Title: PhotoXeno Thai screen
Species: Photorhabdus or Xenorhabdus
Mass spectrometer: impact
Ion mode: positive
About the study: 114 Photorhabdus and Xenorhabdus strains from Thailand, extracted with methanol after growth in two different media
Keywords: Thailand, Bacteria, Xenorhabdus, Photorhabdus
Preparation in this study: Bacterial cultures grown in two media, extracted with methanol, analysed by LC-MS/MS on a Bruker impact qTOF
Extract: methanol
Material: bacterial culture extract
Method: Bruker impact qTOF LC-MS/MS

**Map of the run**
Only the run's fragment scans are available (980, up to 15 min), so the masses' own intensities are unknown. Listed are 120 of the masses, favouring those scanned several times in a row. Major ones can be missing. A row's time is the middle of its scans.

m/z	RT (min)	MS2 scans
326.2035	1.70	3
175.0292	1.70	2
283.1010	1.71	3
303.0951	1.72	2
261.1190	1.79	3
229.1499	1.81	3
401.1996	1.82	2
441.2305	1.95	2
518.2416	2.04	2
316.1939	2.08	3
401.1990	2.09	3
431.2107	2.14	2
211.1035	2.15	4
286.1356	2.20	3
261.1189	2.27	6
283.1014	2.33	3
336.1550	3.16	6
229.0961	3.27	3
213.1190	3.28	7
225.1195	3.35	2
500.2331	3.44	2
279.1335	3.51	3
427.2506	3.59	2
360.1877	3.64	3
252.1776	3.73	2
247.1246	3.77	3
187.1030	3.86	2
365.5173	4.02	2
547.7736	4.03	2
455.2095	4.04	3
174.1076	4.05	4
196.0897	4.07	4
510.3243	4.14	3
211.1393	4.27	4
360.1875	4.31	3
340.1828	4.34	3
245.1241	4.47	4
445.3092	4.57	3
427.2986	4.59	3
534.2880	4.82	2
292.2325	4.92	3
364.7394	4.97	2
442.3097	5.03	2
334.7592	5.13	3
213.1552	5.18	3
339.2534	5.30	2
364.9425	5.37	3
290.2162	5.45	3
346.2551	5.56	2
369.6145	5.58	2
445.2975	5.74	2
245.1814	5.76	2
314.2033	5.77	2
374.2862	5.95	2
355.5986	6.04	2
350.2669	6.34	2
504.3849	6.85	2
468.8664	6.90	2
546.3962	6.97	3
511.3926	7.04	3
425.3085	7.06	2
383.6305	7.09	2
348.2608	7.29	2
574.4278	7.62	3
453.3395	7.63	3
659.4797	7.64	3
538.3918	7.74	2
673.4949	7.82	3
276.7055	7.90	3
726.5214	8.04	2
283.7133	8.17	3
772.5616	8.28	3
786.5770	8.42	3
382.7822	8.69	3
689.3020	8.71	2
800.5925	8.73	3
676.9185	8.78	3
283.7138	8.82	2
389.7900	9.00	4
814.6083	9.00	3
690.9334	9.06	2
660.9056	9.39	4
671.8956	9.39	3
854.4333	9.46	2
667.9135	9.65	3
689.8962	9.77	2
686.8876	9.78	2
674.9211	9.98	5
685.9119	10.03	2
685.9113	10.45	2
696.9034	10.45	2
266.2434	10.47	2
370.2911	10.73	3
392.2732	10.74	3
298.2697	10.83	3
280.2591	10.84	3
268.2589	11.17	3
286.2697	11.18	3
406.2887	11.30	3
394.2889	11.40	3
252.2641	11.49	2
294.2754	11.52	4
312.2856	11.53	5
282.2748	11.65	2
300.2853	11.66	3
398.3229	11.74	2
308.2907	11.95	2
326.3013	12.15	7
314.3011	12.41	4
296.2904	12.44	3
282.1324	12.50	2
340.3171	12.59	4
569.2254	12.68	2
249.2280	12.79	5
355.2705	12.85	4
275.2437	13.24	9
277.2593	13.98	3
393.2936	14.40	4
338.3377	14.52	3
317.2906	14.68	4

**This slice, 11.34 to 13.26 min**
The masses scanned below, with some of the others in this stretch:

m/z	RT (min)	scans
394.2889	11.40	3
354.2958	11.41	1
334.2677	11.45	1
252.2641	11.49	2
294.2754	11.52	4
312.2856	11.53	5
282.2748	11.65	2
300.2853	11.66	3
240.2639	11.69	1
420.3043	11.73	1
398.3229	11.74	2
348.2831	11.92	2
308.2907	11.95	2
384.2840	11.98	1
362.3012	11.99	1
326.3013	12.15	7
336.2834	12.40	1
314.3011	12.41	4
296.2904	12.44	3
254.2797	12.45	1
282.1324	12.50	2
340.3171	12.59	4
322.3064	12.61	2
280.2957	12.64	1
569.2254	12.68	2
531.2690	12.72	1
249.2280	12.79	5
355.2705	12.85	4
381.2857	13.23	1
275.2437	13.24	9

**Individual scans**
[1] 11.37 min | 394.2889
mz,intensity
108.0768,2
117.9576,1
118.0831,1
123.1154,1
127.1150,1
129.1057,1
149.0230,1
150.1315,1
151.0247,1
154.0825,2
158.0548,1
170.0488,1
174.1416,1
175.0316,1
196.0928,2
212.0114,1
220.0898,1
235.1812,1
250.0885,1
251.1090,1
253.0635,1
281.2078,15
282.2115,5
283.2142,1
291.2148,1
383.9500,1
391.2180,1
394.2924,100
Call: Likely formula C21H41NO4 ([M+Na]+, ion C21H41NNaO4+). Class: Carboxylic acids and derivatives. A better scan would help confirm this.
Ranked candidates for C21H41NO4 [M+Na]+:
  CCCCCCCCCCCCC(O)CC(=O)NC(CC(C)C)C(=O)O (in silico): 0.13
  none of these: 0.87
Fragment ions:
  m/z 394.2924 precursor
  m/z 196.0928 C8H15NNaO3+
  m/z 154.0825 C6H13NNaO2+
  m/z 108.0768 C5H11NNa+

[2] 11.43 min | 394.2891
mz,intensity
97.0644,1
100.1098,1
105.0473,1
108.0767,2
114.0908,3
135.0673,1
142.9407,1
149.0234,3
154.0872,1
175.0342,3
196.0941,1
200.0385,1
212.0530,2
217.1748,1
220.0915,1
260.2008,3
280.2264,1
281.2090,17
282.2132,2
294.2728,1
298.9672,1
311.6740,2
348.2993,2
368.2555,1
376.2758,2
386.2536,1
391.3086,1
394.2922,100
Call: Likely formula C21H41NO4 ([M+Na]+, ion C21H41NNaO4+). Class: Carboxylic acids and derivatives. A better scan would help confirm this.
Ranked candidates for C21H41NO4 [M+Na]+:
  CCCCCCCCCCCCC(O)CC(=O)NC(CC(C)C)C(=O)O (in silico): 0.13
  none of these: 0.87
Fragment ions:
  m/z 394.2922 precursor
  m/z 376.2758 C21H39NNaO3+ (loss of H2O)
  m/z 294.2728 C17H37NNaO+
  m/z 280.2264 C17H30NO2+
  m/z 154.0872 C8H12NO2+
  m/z 114.0908 C6H12NO+
  m/z 108.0767 C5H11NNa+
  m/z 100.1098 C6H14N+
  m/z 97.0644 C6H9O+

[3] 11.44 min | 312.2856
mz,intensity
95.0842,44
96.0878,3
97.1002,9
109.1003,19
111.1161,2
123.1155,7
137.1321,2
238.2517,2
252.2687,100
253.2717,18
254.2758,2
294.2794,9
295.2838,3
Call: Tentative composition C19H38NO2+. A better scan would help confirm this.
Fragment ions:
  m/z 294.2794 C19H36NO+ (loss of H2O)
  m/z 252.2687 C17H34N+ (loss of C2H4O2)
  m/z 123.1155 C9H15+
  m/z 109.1003 C8H13+
  m/z 97.1002 C7H13+
  m/z 95.0842 C7H11+

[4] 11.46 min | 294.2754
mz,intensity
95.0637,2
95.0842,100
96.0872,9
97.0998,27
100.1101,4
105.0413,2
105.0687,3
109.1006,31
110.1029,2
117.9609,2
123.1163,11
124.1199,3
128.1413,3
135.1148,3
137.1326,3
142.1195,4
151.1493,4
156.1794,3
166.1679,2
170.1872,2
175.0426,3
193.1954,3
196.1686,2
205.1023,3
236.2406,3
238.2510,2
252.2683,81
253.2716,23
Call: Tentative formulas, best first: C19H36NO+, score 0.58. The first would be C19H35NO as [M+H]+. Under C19H36NO+: fragment formulas: 252.2683 C17H34N+, 123.1163 C9H15+, 109.1006 C8H13+, 100.1101 C6H14N+, 97.0998 C7H13+, 95.0842 C7H11+. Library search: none.

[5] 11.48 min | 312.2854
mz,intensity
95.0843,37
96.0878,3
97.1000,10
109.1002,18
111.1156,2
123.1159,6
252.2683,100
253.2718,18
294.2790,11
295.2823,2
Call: Tentative composition C19H38NO2+. A better scan would help confirm this.
Fragment ions:
  m/z 294.2790 C19H36NO+ (loss of H2O)
  m/z 252.2683 C17H34N+ (loss of C2H4O2)
  m/z 123.1159 C9H15+
  m/z 109.1002 C8H13+
  m/z 97.1000 C7H13+
  m/z 95.0843 C7H11+

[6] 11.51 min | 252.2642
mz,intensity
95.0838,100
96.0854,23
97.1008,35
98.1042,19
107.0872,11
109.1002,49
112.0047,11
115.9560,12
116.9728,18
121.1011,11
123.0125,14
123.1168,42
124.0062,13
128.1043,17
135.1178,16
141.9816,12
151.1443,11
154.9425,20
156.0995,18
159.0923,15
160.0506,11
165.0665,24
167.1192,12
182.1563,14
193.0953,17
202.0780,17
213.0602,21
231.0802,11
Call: Tentative composition C17H34N+. May be an in-source fragment.

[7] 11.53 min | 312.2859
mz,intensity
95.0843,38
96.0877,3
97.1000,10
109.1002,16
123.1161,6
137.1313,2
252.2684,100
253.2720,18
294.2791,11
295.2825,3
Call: The ion is C19H38NO2+. A better scan would help confirm this.
Fragment ions:
  m/z 294.2791 C19H36NO+ (loss of H2O)
  m/z 252.2684 C17H34N+ (loss of C2H4O2)
  m/z 123.1161 C9H15+
  m/z 109.1002 C8H13+
  m/z 97.1000 C7H13+
  m/z 95.0843 C7H11+

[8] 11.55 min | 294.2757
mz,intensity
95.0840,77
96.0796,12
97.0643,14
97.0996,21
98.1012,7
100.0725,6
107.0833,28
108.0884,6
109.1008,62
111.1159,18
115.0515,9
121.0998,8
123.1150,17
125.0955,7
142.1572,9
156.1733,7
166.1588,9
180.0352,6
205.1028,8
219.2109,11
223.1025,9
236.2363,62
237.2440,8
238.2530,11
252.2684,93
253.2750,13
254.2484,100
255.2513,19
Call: Tentative composition C19H36NO+. This ion alone may not settle the call.
Fragment ions:
  m/z 254.2484 C16H32NO+ (loss of C3H4)
  m/z 252.2684 C17H34N+ (loss of C2H2O)
  m/z 238.2530 C16H32N+ (loss of C3H4O)
  m/z 236.2363 C16H30N+ (loss of C3H6O)
  m/z 219.2109 C16H27+ (loss of C3H9NO)
  m/z 166.1588 C11H20N+
  m/z 156.1733 C10H22N+
  m/z 142.1572 C9H20N+
  m/z 125.0955 C8H13O+
  m/z 123.1150 C9H15+
  m/z 121.0998 C9H13+
  m/z 111.1159 C8H15+
  m/z 109.1008 C8H13+
  m/z 107.0833 C8H11+
  m/z 97.0996 C7H13+
  m/z 97.0643 C6H9O+
  m/z 96.0796 C6H10N+
  m/z 95.0840 C7H11+

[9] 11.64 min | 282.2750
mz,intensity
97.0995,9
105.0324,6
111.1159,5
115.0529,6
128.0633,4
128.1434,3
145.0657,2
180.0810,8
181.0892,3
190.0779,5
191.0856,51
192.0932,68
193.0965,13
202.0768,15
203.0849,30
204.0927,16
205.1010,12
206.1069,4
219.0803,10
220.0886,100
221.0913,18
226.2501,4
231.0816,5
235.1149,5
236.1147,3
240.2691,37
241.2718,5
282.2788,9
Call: Tentative composition C18H36NO+. A better scan would help confirm this. Some main peaks are unassigned, so the spectrum may be mixed.

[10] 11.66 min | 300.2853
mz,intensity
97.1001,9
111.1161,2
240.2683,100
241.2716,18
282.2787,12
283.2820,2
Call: Tentative composition C18H38NO2+. A better scan would help confirm this.
Fragment ions:
  m/z 282.2787 C18H36NO+ (loss of H2O)
  m/z 240.2683 C16H34N+ (loss of C2H4O2)
  m/z 97.1001 C7H13+

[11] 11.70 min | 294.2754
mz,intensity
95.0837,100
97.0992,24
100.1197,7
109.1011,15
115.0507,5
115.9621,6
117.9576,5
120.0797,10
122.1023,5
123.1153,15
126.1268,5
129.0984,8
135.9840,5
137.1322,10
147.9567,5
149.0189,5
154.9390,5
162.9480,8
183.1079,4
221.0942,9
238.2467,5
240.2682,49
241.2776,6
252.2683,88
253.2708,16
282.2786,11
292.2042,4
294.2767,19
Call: [M+H]+ of C19H35NO; best candidate, uncertain: hydroxy perhexiline, OC1CCC(C(CC2CCCCN2)C2CCCCC2)CC1.
Fragment ions:
  m/z 294.2767 precursor
  m/z 252.2683 C17H34N+ (loss of C2H2O)
  m/z 240.2682 C16H34N+ (loss of C3H2O)
  m/z 137.1322 C10H17+
  m/z 126.1268 C8H16N+
  m/z 123.1153 C9H15+
  m/z 120.0797 C8H10N+
  m/z 109.1011 C8H13+
  m/z 97.0992 C7H13+
  m/z 95.0837 C7H11+

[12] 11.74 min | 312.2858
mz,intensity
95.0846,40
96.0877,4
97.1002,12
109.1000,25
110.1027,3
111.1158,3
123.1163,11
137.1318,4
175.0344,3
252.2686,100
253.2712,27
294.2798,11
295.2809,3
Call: Fragments with one fitting formula: 97.1002 C7H13+. Tentative formulas, best first: C19H38NO2+, score 0.42. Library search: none. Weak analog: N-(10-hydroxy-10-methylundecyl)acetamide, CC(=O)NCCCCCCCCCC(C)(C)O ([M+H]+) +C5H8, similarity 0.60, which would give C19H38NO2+.

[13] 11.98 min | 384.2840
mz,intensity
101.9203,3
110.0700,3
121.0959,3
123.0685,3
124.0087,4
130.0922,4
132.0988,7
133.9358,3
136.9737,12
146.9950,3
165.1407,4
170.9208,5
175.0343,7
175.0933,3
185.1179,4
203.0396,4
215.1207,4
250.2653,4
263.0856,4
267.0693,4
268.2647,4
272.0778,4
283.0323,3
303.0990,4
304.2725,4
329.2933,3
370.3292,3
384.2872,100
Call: The ion is C23H39NNaO2+. This ion alone may not settle the call.

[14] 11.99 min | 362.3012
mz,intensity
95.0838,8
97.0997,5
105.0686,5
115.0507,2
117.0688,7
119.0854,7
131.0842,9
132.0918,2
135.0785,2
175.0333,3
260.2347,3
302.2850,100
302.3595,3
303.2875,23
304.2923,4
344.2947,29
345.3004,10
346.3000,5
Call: The ion is C23H40NO2+.
Fragment ions:
  m/z 344.2947 C23H38NO+ (loss of H2O)
  m/z 302.2850 C21H36N+ (loss of C2H4O2)
  m/z 131.0842 C10H11+
  m/z 119.0854 C9H11+
  m/z 117.0688 C9H9+
  m/z 105.0686 C8H9+
  m/z 97.0997 C7H13+
  m/z 95.0838 C7H11+

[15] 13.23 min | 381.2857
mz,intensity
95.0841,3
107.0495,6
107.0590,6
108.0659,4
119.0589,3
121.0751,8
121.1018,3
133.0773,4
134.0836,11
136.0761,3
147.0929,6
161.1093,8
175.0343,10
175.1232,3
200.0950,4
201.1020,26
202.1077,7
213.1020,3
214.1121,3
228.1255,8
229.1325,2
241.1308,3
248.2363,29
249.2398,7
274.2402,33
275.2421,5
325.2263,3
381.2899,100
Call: Fragments with one fitting formula: 121.1018 C9H13+. Formula: undetermined. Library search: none.

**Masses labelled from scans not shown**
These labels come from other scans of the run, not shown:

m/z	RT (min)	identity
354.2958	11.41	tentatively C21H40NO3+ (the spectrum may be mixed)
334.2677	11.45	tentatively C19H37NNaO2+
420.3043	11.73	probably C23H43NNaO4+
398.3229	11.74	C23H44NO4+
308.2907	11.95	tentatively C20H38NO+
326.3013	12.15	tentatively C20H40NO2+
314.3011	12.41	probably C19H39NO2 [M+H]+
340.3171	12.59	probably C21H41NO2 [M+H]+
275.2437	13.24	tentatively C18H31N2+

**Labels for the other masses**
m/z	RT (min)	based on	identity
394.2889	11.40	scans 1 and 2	probably C21H41NO4 [M+Na]+
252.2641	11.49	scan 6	tentatively C17H34N+
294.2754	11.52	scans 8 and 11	tentatively hydroxy perhexiline, C19H35NO [M+H]+
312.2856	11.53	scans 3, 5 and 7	tentatively C19H38NO2+
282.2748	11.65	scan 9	tentatively C18H36NO+ (the spectrum may be mixed)
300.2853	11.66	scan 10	tentatively C18H38NO2+
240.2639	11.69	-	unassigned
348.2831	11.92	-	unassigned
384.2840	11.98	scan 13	probably C23H39NNaO2+
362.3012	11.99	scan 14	C23H40NO2+
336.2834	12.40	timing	probably [M+Na]+ of the molecule that gives 314.3011 (C19H39NO2)
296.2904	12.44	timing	probably [M+H-H2O]+ of the molecule that gives 314.3011 (C19H39NO2)
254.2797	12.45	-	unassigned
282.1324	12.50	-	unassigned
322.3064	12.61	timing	probably [M+H-H2O]+ of the molecule that gives 340.3171 (C21H41NO2)
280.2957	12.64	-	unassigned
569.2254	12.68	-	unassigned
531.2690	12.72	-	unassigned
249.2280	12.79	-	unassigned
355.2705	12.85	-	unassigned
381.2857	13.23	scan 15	unassigned

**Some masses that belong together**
- At 12.41 min, 3 masses probably come from one molecule, C19H39NO2: 314.3011 [M+H]+, 336.2834 [M+Na]+ and 296.2904 [M+H-H2O]+.
- At 12.59 min, 2 masses probably come from one molecule, C21H41NO2: 340.3171 [M+H]+ and 322.3064 [M+H-H2O]+.